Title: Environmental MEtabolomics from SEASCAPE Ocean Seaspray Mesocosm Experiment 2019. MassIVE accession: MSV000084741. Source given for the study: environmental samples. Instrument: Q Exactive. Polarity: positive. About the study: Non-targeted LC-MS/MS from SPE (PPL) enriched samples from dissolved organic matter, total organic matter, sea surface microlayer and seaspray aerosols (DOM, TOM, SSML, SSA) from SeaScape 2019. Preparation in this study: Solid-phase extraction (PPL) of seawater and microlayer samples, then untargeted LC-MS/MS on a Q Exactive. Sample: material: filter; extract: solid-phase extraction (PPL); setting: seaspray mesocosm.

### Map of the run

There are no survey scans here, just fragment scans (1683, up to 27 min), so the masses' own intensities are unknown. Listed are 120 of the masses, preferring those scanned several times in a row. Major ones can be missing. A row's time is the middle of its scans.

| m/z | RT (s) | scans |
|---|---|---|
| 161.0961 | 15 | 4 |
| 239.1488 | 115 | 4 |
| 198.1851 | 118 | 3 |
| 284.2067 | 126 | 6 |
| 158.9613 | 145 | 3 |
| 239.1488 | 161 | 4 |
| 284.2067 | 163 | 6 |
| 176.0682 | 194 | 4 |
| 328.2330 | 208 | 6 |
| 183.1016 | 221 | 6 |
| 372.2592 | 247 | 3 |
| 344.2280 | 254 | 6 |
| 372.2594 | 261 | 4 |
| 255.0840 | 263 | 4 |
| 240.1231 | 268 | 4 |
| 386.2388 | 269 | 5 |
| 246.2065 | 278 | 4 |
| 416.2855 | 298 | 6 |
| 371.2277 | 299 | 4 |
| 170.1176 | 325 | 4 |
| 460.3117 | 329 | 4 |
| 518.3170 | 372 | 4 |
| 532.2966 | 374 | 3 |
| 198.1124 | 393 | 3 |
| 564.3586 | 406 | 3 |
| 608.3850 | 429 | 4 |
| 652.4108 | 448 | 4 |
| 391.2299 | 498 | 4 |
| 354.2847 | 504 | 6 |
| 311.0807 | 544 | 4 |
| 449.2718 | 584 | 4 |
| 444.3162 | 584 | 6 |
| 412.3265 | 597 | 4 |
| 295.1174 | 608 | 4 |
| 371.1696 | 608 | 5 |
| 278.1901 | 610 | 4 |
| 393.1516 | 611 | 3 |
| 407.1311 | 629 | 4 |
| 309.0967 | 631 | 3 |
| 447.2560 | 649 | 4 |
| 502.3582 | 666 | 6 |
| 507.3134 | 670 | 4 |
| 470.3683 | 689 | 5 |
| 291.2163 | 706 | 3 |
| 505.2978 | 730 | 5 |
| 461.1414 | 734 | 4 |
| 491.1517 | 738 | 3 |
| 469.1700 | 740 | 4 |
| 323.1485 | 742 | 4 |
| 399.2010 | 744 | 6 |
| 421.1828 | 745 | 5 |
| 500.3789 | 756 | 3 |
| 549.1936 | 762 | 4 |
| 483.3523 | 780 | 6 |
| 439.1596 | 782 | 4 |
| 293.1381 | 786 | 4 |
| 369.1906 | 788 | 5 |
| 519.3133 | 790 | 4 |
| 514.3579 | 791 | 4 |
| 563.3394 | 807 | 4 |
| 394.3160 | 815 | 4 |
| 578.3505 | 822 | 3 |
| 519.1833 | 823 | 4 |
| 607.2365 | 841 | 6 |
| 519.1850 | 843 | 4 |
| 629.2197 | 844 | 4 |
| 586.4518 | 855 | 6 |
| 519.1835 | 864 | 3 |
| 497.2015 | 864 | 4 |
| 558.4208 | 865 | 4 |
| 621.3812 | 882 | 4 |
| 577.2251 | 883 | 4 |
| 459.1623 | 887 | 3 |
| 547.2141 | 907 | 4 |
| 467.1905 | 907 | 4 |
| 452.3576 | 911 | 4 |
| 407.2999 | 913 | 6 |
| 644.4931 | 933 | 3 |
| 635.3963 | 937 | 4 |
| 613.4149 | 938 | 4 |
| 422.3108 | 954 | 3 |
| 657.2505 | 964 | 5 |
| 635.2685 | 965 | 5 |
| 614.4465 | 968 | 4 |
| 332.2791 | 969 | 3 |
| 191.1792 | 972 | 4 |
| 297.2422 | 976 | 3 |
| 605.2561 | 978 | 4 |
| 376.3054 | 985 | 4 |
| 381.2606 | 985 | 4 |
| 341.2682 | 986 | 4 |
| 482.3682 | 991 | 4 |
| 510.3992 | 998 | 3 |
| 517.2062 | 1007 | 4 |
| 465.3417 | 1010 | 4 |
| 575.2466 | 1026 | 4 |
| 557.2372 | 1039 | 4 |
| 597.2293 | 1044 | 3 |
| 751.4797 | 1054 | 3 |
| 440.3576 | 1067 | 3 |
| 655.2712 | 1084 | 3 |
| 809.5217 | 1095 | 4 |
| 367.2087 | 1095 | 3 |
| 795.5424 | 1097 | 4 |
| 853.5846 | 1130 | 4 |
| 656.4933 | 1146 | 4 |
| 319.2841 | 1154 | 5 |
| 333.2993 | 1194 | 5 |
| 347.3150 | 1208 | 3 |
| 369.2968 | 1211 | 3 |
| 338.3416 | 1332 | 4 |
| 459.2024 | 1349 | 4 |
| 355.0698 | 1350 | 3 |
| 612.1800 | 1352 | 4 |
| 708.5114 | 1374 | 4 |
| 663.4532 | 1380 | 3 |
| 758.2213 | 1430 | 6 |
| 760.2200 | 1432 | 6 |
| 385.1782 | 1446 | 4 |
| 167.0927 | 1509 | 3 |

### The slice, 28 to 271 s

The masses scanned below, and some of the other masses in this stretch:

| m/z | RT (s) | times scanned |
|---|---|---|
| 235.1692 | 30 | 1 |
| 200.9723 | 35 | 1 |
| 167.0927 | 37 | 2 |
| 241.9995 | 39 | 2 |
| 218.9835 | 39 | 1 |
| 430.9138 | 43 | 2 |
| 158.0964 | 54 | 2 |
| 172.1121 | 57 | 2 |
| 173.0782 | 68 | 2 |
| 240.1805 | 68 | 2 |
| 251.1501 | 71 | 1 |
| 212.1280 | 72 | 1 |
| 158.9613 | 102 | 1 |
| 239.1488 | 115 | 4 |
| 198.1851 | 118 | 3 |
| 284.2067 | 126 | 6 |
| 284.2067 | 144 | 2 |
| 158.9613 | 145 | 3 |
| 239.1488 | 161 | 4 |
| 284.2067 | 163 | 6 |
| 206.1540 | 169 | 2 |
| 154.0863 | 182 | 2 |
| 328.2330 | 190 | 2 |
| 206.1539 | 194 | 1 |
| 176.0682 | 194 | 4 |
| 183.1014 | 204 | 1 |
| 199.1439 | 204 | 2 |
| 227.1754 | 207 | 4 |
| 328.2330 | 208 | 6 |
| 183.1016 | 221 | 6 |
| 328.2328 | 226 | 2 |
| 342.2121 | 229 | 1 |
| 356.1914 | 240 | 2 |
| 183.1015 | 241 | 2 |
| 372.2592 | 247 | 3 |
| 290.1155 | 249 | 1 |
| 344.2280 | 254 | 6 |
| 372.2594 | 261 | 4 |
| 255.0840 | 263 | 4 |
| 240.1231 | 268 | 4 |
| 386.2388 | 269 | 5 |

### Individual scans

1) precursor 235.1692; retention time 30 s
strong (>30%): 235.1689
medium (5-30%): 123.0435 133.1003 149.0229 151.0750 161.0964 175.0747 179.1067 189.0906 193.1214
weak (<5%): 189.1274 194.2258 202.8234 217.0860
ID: Best ion formula, uncertain: C15H23O2+.

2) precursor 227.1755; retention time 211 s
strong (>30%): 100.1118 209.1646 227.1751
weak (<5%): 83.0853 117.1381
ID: Ion formula C12H23N2O2+; adduct and structure open.
Peak assignments: 100.1118 = C6H14N+; 209.1646 = C12H21N2O+; 227.1751 = precursor

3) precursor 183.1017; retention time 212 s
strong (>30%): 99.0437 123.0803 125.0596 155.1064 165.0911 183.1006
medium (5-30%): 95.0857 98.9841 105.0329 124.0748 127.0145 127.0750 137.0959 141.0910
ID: Ion formula C10H15O3+; adduct and structure open.
Peak assignments: 95.0857 = C7H11+; 99.0437 = C5H7O2+; 105.0329 = C7H5O+; 123.0803 = C8H11O+; 125.0596 = C7H9O2+; 127.0750 = C7H11O2+; 137.0959 = C9H13O+; 141.0910 = C8H13O2+; 155.1064 = C9H15O2+; 165.0911 = C10H13O2+; 183.1006 = precursor

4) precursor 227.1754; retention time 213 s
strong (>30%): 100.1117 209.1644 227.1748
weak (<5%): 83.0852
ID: Ion formula C12H23N2O2+; adduct and structure open.
Peak assignments: 100.1117 = C6H14N+; 209.1644 = C12H21N2O+; 227.1748 = precursor

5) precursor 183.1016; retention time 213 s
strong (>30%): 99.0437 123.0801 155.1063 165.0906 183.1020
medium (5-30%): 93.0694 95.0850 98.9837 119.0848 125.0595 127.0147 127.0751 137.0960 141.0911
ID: Ion formula C10H15O3+; adduct and structure open.
Peak assignments: 93.0694 = C7H9+; 95.0850 = C7H11+; 99.0437 = C5H7O2+; 119.0848 = C9H11+; 123.0801 = C8H11O+; 125.0595 = C7H9O2+; 127.0751 = C7H11O2+; 137.0960 = C9H13O+; 141.0911 = C8H13O2+; 155.1063 = C9H15O2+; 165.0906 = C10H13O2+; 183.1020 = precursor

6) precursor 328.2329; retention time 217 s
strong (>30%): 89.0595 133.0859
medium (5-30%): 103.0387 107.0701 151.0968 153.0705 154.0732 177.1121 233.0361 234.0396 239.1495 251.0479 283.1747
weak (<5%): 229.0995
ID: C14H34NO7+; most likely C14H30O7 as [M+NH4]+. No structure assigned.
Peak assignments: 89.0595 = C4H9O2+; 103.0387 = C4H7O3+; 107.0701 = C4H11O3+; 133.0859 = C6H13O3+; 151.0968 = C6H15O4+; 177.1121 = C8H17O4+; 283.1747 = C12H27O7+
Ranked candidates for C14H30O7 [M+NH4]+: 0.48 CCOCCOCCOCCOCCOCCOCCO; 0.03 CCC(O)COCCOCCOCCOCCOCCO; 0.49 none of these

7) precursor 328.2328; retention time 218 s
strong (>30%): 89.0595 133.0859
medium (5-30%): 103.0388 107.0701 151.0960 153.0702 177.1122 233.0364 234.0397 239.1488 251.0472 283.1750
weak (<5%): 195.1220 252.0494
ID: C14H34NO7+; most likely C14H30O7 as [M+NH4]+. No structure assigned.
Peak assignments: 89.0595 = C4H9O2+; 103.0388 = C4H7O3+; 107.0701 = C4H11O3+; 133.0859 = C6H13O3+; 151.0960 = C6H15O4+; 177.1122 = C8H17O4+; 195.1220 = C8H19O5+; 239.1488 = C10H23O6+; 283.1750 = C12H27O7+
Ranked candidates for C14H30O7 [M+NH4]+: 0.48 CCOCCOCCOCCOCCOCCOCCO; 0.03 CCC(O)COCCOCCOCCOCCOCCO; 0.49 none of these

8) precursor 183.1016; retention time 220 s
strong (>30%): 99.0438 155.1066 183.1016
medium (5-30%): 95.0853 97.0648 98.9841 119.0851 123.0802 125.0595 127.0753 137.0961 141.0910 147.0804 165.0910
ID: Ion formula C10H15O3+; adduct and structure open.
Peak assignments: 95.0853 = C7H11+; 97.0648 = C6H9O+; 99.0438 = C5H7O2+; 119.0851 = C9H11+; 123.0802 = C8H11O+; 125.0595 = C7H9O2+; 127.0753 = C7H11O2+; 137.0961 = C9H13O+; 141.0910 = C8H13O2+; 147.0804 = C10H11O+; 155.1066 = C9H15O2+; 165.0910 = C10H13O2+; 183.1016 = precursor

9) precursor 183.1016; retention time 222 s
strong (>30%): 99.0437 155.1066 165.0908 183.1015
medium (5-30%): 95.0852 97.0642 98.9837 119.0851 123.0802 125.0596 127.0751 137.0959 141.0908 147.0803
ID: Ion formula C10H15O3+; adduct and structure open.
Peak assignments: 95.0852 = C7H11+; 97.0642 = C6H9O+; 99.0437 = C5H7O2+; 119.0851 = C9H11+; 123.0802 = C8H11O+; 125.0596 = C7H9O2+; 127.0751 = C7H11O2+; 137.0959 = C9H13O+; 141.0908 = C8H13O2+; 147.0803 = C10H11O+; 155.1066 = C9H15O2+; 165.0908 = C10H13O2+; 183.1015 = precursor

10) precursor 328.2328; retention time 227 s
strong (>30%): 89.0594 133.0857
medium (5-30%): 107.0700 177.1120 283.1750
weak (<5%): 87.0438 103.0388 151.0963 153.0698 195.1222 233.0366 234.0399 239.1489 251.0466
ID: C14H34NO7+; most likely C14H30O7 as [M+NH4]+. No structure assigned. Class: Organooxygen compounds.
Peak assignments: 89.0594 = C4H9O2+; 107.0700 = C4H11O3+; 133.0857 = C6H13O3+; 177.1120 = C8H17O4+; 195.1222 = C8H19O5+; 239.1489 = C10H23O6+; 283.1750 = C12H27O7+
Ranked candidates for C14H30O7 [M+NH4]+: 0.48 CCOCCOCCOCCOCCOCCOCCO; 0.03 CCC(O)COCCOCCOCCOCCOCCO; 0.49 none of these

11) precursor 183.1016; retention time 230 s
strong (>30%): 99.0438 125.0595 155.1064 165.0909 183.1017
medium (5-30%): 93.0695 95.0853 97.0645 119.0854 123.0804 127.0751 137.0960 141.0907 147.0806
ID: Ion formula C10H15O3+; adduct and structure open.
Peak assignments: 93.0695 = C7H9+; 95.0853 = C7H11+; 97.0645 = C6H9O+; 99.0438 = C5H7O2+; 119.0854 = C9H11+; 123.0804 = C8H11O+; 125.0595 = C7H9O2+; 127.0751 = C7H11O2+; 137.0960 = C9H13O+; 141.0907 = C8H13O2+; 147.0806 = C10H11O+; 155.1064 = C9H15O2+; 165.0909 = C10H13O2+; 183.1017 = precursor

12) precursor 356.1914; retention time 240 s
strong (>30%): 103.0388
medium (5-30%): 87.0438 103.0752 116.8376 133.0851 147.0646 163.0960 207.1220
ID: Best ion formula, uncertain: C14H30NO9+.
Peak assignments: 87.0438 = C4H7O2+; 103.0388 = C4H7O3+; 103.0752 = C5H11O2+; 133.0851 = C6H13O3+; 147.0646 = C6H11O4+; 163.0960 = C7H15O4+; 207.1220 = C9H19O5+
Ranked candidates for C14H26O9 [M+NH4]+: 0.22 CCOC(=O)COCCOCCOCCOCCOCC(=O)O; 0.09 COC(=O)CCOCCOCCOCCOCCOCC(=O)O; 0.08 COC(=O)COCCOCCOCCOCCOCC(=O)OC; 0.03 O=CCOCCOCCOCCOCCOCCOCC(=O)O (in silico); 0.58 none of these

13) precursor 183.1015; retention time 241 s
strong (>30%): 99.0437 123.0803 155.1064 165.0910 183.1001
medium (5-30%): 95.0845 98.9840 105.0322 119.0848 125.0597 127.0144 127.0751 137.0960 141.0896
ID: Ion formula C10H15O3+; adduct and structure open.
Peak assignments: 95.0845 = C7H11+; 99.0437 = C5H7O2+; 119.0848 = C9H11+; 123.0803 = C8H11O+; 125.0597 = C7H9O2+; 127.0751 = C7H11O2+; 137.0960 = C9H13O+; 155.1064 = C9H15O2+; 165.0910 = C10H13O2+; 183.1001 = precursor

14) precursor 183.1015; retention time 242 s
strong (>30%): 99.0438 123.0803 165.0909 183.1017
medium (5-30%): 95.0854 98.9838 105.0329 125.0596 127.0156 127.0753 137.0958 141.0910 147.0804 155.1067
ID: Ion formula C10H15O3+; adduct and structure open.
Peak assignments: 95.0854 = C7H11+; 99.0438 = C5H7O2+; 105.0329 = C7H5O+; 123.0803 = C8H11O+; 125.0596 = C7H9O2+; 127.0753 = C7H11O2+; 137.0958 = C9H13O+; 141.0910 = C8H13O2+; 147.0804 = C10H11O+; 155.1067 = C9H15O2+; 165.0909 = C10H13O2+; 183.1017 = precursor

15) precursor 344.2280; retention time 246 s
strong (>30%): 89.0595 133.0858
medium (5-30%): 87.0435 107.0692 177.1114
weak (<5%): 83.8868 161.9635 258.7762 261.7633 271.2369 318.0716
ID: [M+NH4]+ of C14H30O8: heptaethylene glycol, OCCOCCOCCOCCOCCOCCOCCO.
Peak assignments: 87.0435 = C4H7O2+; 89.0595 = C4H9O2+ (piece *CCOCCO); 107.0692 = C4H11O3+ (piece *OCCOCCO); 133.0858 = C6H13O3+ (piece *CCOCCOCCO); 177.1114 = C8H17O4+ (piece *CCOCCOCCOCCO)
Ranked candidates for C14H30O8 [M+NH4]+: 0.93 heptaethylene glycol, OCCOCCOCCOCCOCCOCCOCCO; 0.07 none of these

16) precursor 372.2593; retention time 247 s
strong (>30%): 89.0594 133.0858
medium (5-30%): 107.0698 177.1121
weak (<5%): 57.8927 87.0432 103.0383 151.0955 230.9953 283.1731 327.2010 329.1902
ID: C16H38NO8+; most likely C16H34O8 as [M+NH4]+. No structure assigned.
Peak assignments: 89.0594 = C4H9O2+; 107.0698 = C4H11O3+; 133.0858 = C6H13O3+; 177.1121 = C8H17O4+; 327.2010 = C14H31O8+

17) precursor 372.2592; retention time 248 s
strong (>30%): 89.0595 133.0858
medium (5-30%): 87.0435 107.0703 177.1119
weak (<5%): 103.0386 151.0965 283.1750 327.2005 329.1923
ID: C16H38NO8+; most likely C16H34O8 as [M+NH4]+. No structure assigned. Class: Organooxygen compounds.
Peak assignments: 87.0435 = C4H7O2+; 89.0595 = C4H9O2+; 107.0703 = C4H11O3+; 133.0858 = C6H13O3+; 177.1119 = C8H17O4+

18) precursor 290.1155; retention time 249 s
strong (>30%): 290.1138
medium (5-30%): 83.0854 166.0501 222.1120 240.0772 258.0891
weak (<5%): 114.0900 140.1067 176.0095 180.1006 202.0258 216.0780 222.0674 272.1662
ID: Tentative formulas, best first: C12H21NO5P+, score 0.29. Neutral losses: CH4O to 258.0891. Fragments with one fitting formula: 140.1067 C8H14NO+, 83.0854 C6H11+.

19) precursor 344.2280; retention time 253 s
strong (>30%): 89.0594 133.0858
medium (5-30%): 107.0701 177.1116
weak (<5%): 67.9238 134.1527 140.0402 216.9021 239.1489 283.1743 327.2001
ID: [M+NH4]+ of C14H30O8: heptaethylene glycol, OCCOCCOCCOCCOCCOCCOCCO. Class: Organooxygen compounds.
Peak assignments: 89.0594 = C4H9O2+ (piece *CCOCCO); 107.0701 = C4H11O3+ (piece *OCCOCCO); 133.0858 = C6H13O3+ (piece *CCOCCOCCO); 177.1116 = C8H17O4+ (piece *CCOCCOCCOCCO)
Ranked candidates for C14H30O8 [M+NH4]+: 0.95 heptaethylene glycol, OCCOCCOCCOCCOCCOCCOCCO; 0.05 none of these

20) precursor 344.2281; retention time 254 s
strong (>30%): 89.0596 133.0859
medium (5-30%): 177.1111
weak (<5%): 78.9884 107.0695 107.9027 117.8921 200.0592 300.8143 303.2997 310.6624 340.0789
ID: [M+NH4]+ of C14H30O8: heptaethylene glycol, OCCOCCOCCOCCOCCOCCOCCO.
Peak assignments: 89.0596 = C4H9O2+ (piece *CCOCCO); 107.0695 = C4H11O3+ (piece *OCCOCCO); 133.0859 = C6H13O3+ (piece *CCOCCOCCO); 177.1111 = C8H17O4+ (piece *CCOCCOCCOCCO)
Ranked candidates for C14H30O8 [M+NH4]+: 0.93 heptaethylene glycol, OCCOCCOCCOCCOCCOCCOCCO; 0.07 none of these

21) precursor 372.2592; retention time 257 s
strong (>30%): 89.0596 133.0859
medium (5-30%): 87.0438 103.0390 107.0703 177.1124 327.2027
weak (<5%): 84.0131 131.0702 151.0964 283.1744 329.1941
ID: C16H38NO8+; most likely C16H34O8 as [M+NH4]+. No structure assigned.
Peak assignments: 87.0438 = C4H7O2+; 89.0596 = C4H9O2+; 103.0390 = C4H7O3+; 107.0703 = C4H11O3+; 133.0859 = C6H13O3+; 177.1124 = C8H17O4+

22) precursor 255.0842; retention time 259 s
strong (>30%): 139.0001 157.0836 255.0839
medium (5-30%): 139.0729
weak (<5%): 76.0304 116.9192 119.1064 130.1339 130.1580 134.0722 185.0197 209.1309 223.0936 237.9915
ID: C10H16NaO6+; most likely C10H16O6 as [M+Na]+. No structure assigned.
Peak assignments: 119.1064 = C6H15O2+; 139.0001 = C4H4NaO4+; 139.0729 = C6H12NaO2+; 157.0836 = C6H14NaO3+; 255.0839 = precursor
Ranked candidates for C10H16O6 [M+Na]+: 0.14 4-[2,2-bis(hydroxymethyl)butoxy]-4-oxobut-2-enoic acid, CCC(CO)(CO)COC(=O)C=CC(=O)O; 0.07 4-[2-(2-hydroxypropoxy)propoxy]-4-oxobut-2-enoic acid, CC(O)COC(C)COC(=O)C=CC(=O)O; 0.04 COCC(C)(COC)OC(=O)C=CC(=O)O; 0.75 none of these

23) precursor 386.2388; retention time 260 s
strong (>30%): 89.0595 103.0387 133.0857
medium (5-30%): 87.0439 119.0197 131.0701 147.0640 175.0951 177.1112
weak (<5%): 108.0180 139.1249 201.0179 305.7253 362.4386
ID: C16H36NO9+; most likely C16H32O9 as [M+NH4]+. No structure assigned. Class: Carboxylic acids and derivatives.
Peak assignments: 87.0439 = C4H7O2+; 89.0595 = C4H9O2+; 103.0387 = C4H7O3+; 131.0701 = C6H11O3+; 133.0857 = C6H13O3+; 147.0640 = C6H11O4+; 177.1112 = C8H17O4+
Ranked candidates for C16H32O9 [M+NH4]+: 0.47 CCOC(=O)COCCOCCOCCOCCOCCOCCO; 0.04 COC(=O)CCOCCOCCOCCOCCOCCOCCO; 0.03 OCCOCCOCCOC=COCCOCCOCCOCCO (in silico); 0.46 none of these

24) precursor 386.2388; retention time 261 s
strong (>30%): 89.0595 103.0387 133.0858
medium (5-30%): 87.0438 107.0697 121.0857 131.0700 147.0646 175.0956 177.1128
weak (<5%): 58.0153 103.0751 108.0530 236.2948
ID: C16H36NO9+; most likely C16H32O9 as [M+NH4]+. No structure assigned.
Peak assignments: 87.0438 = C4H7O2+; 89.0595 = C4H9O2+; 103.0387 = C4H7O3+; 103.0751 = C5H11O2+; 107.0697 = C4H11O3+; 121.0857 = C5H13O3+; 131.0700 = C6H11O3+; 133.0858 = C6H13O3+; 147.0646 = C6H11O4+; 175.0956 = C8H15O4+; 177.1128 = C8H17O4+
Ranked candidates for C16H32O9 [M+NH4]+: 0.47 CCOC(=O)COCCOCCOCCOCCOCCOCCO; 0.04 COC(=O)CCOCCOCCOCCOCCOCCOCCO; 0.03 OCCOCCOCCOC=COCCOCCOCCOCCO (in silico); 0.46 none of these

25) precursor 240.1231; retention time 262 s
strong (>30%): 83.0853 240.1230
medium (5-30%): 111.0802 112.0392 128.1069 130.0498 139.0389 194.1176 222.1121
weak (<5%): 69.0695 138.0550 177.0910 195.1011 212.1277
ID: Ion formula C12H18NO4+; adduct and structure open.
Peak assignments: 69.0695 = C5H9+; 83.0853 = C6H11+; 111.0802 = C7H11O+; 112.0392 = C5H6NO2+; 128.1069 = C7H14NO+; 130.0498 = C5H8NO3+; 138.0550 = C7H8NO2+; 139.0389 = C7H7O3+; 177.0910 = C11H13O2+; 194.1176 = C11H16NO2+; 195.1011 = C11H15O3+; 212.1277 = C11H18NO3+; 222.1121 = C12H16NO3+; 240.1230 = precursor

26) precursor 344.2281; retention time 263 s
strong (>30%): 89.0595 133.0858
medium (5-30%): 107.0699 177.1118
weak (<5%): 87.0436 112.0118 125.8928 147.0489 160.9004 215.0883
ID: [M+NH4]+ of C14H30O8: heptaethylene glycol, OCCOCCOCCOCCOCCOCCOCCO.
Peak assignments: 89.0595 = C4H9O2+ (piece *CCOCCO); 107.0699 = C4H11O3+ (piece *OCCOCCO); 133.0858 = C6H13O3+ (piece *CCOCCOCCO); 177.1118 = C8H17O4+ (piece *CCOCCOCCOCCO)
Ranked candidates for C14H30O8 [M+NH4]+: 0.93 heptaethylene glycol, OCCOCCOCCOCCOCCOCCOCCO; 0.07 none of these

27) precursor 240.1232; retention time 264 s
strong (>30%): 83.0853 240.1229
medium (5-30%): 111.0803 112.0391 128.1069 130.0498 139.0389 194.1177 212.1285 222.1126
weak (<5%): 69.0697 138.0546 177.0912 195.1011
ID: Ion formula C12H18NO4+; adduct and structure open.
Peak assignments: 69.0697 = C5H9+; 83.0853 = C6H11+; 111.0803 = C7H11O+; 112.0391 = C5H6NO2+; 128.1069 = C7H14NO+; 130.0498 = C5H8NO3+; 138.0546 = C7H8NO2+; 139.0389 = C7H7O3+; 177.0912 = C11H13O2+; 194.1177 = C11H16NO2+; 195.1011 = C11H15O3+; 212.1285 = C11H18NO3+; 222.1126 = C12H16NO3+; 240.1229 = precursor

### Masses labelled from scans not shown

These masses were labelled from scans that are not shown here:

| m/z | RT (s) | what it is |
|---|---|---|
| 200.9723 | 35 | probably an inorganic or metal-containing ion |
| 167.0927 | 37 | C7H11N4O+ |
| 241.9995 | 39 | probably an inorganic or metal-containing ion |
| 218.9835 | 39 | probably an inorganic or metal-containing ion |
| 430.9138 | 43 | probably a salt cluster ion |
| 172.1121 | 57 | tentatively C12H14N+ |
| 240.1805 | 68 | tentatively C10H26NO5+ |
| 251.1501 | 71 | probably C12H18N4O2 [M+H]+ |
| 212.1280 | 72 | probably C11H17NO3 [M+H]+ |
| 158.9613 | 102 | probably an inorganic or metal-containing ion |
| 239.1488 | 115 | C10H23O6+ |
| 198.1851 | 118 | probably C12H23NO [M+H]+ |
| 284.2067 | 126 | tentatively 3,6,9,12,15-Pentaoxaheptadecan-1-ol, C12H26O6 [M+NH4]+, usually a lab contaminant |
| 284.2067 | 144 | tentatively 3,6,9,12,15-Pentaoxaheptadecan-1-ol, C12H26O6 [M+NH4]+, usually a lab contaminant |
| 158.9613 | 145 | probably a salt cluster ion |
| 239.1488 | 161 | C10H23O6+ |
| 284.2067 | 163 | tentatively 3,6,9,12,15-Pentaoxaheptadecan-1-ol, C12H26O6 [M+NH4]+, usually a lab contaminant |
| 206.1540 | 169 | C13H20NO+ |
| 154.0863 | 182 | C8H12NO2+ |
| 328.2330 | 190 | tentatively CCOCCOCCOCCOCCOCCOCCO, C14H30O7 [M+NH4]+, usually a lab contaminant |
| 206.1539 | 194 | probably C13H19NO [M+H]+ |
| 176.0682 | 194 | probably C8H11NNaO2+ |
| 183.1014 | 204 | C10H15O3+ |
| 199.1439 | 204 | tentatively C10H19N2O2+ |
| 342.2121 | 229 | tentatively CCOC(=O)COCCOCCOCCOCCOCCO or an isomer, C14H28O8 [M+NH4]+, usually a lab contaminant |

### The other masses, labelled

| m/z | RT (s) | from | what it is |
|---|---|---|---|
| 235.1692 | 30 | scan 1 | tentatively C15H23O2+ |
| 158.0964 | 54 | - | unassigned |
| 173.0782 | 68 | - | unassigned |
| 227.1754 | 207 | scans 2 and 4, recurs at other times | C12H23N2O2+ (perhaps background, or a peak's tail) |
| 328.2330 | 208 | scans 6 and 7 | probably C14H30O7 [M+NH4]+, in a PEG-type series, so probably a contaminant |
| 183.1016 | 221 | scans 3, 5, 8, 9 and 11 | C10H15O3+ |
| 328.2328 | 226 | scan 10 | probably C14H30O7 [M+NH4]+, in a PEG-type series, so probably a contaminant |
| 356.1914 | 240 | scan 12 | tentatively C14H30NO9+ |
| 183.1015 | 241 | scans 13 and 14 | C10H15O3+ |
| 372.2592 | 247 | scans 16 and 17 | probably C16H34O8 [M+NH4]+, in a PEG-type series, so probably a contaminant |
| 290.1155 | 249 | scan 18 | unassigned |
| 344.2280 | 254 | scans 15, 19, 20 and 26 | heptaethylene glycol, C14H30O8 [M+NH4]+, usually a lab contaminant |
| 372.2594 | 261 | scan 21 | probably C16H34O8 [M+NH4]+, in a PEG-type series, so probably a contaminant |
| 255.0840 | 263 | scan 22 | probably C10H16O6 [M+Na]+ |
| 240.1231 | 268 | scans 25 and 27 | C12H18NO4+ |
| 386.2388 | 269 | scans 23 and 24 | probably C16H32O9 [M+NH4]+, in a PEG-type series, so probably a contaminant |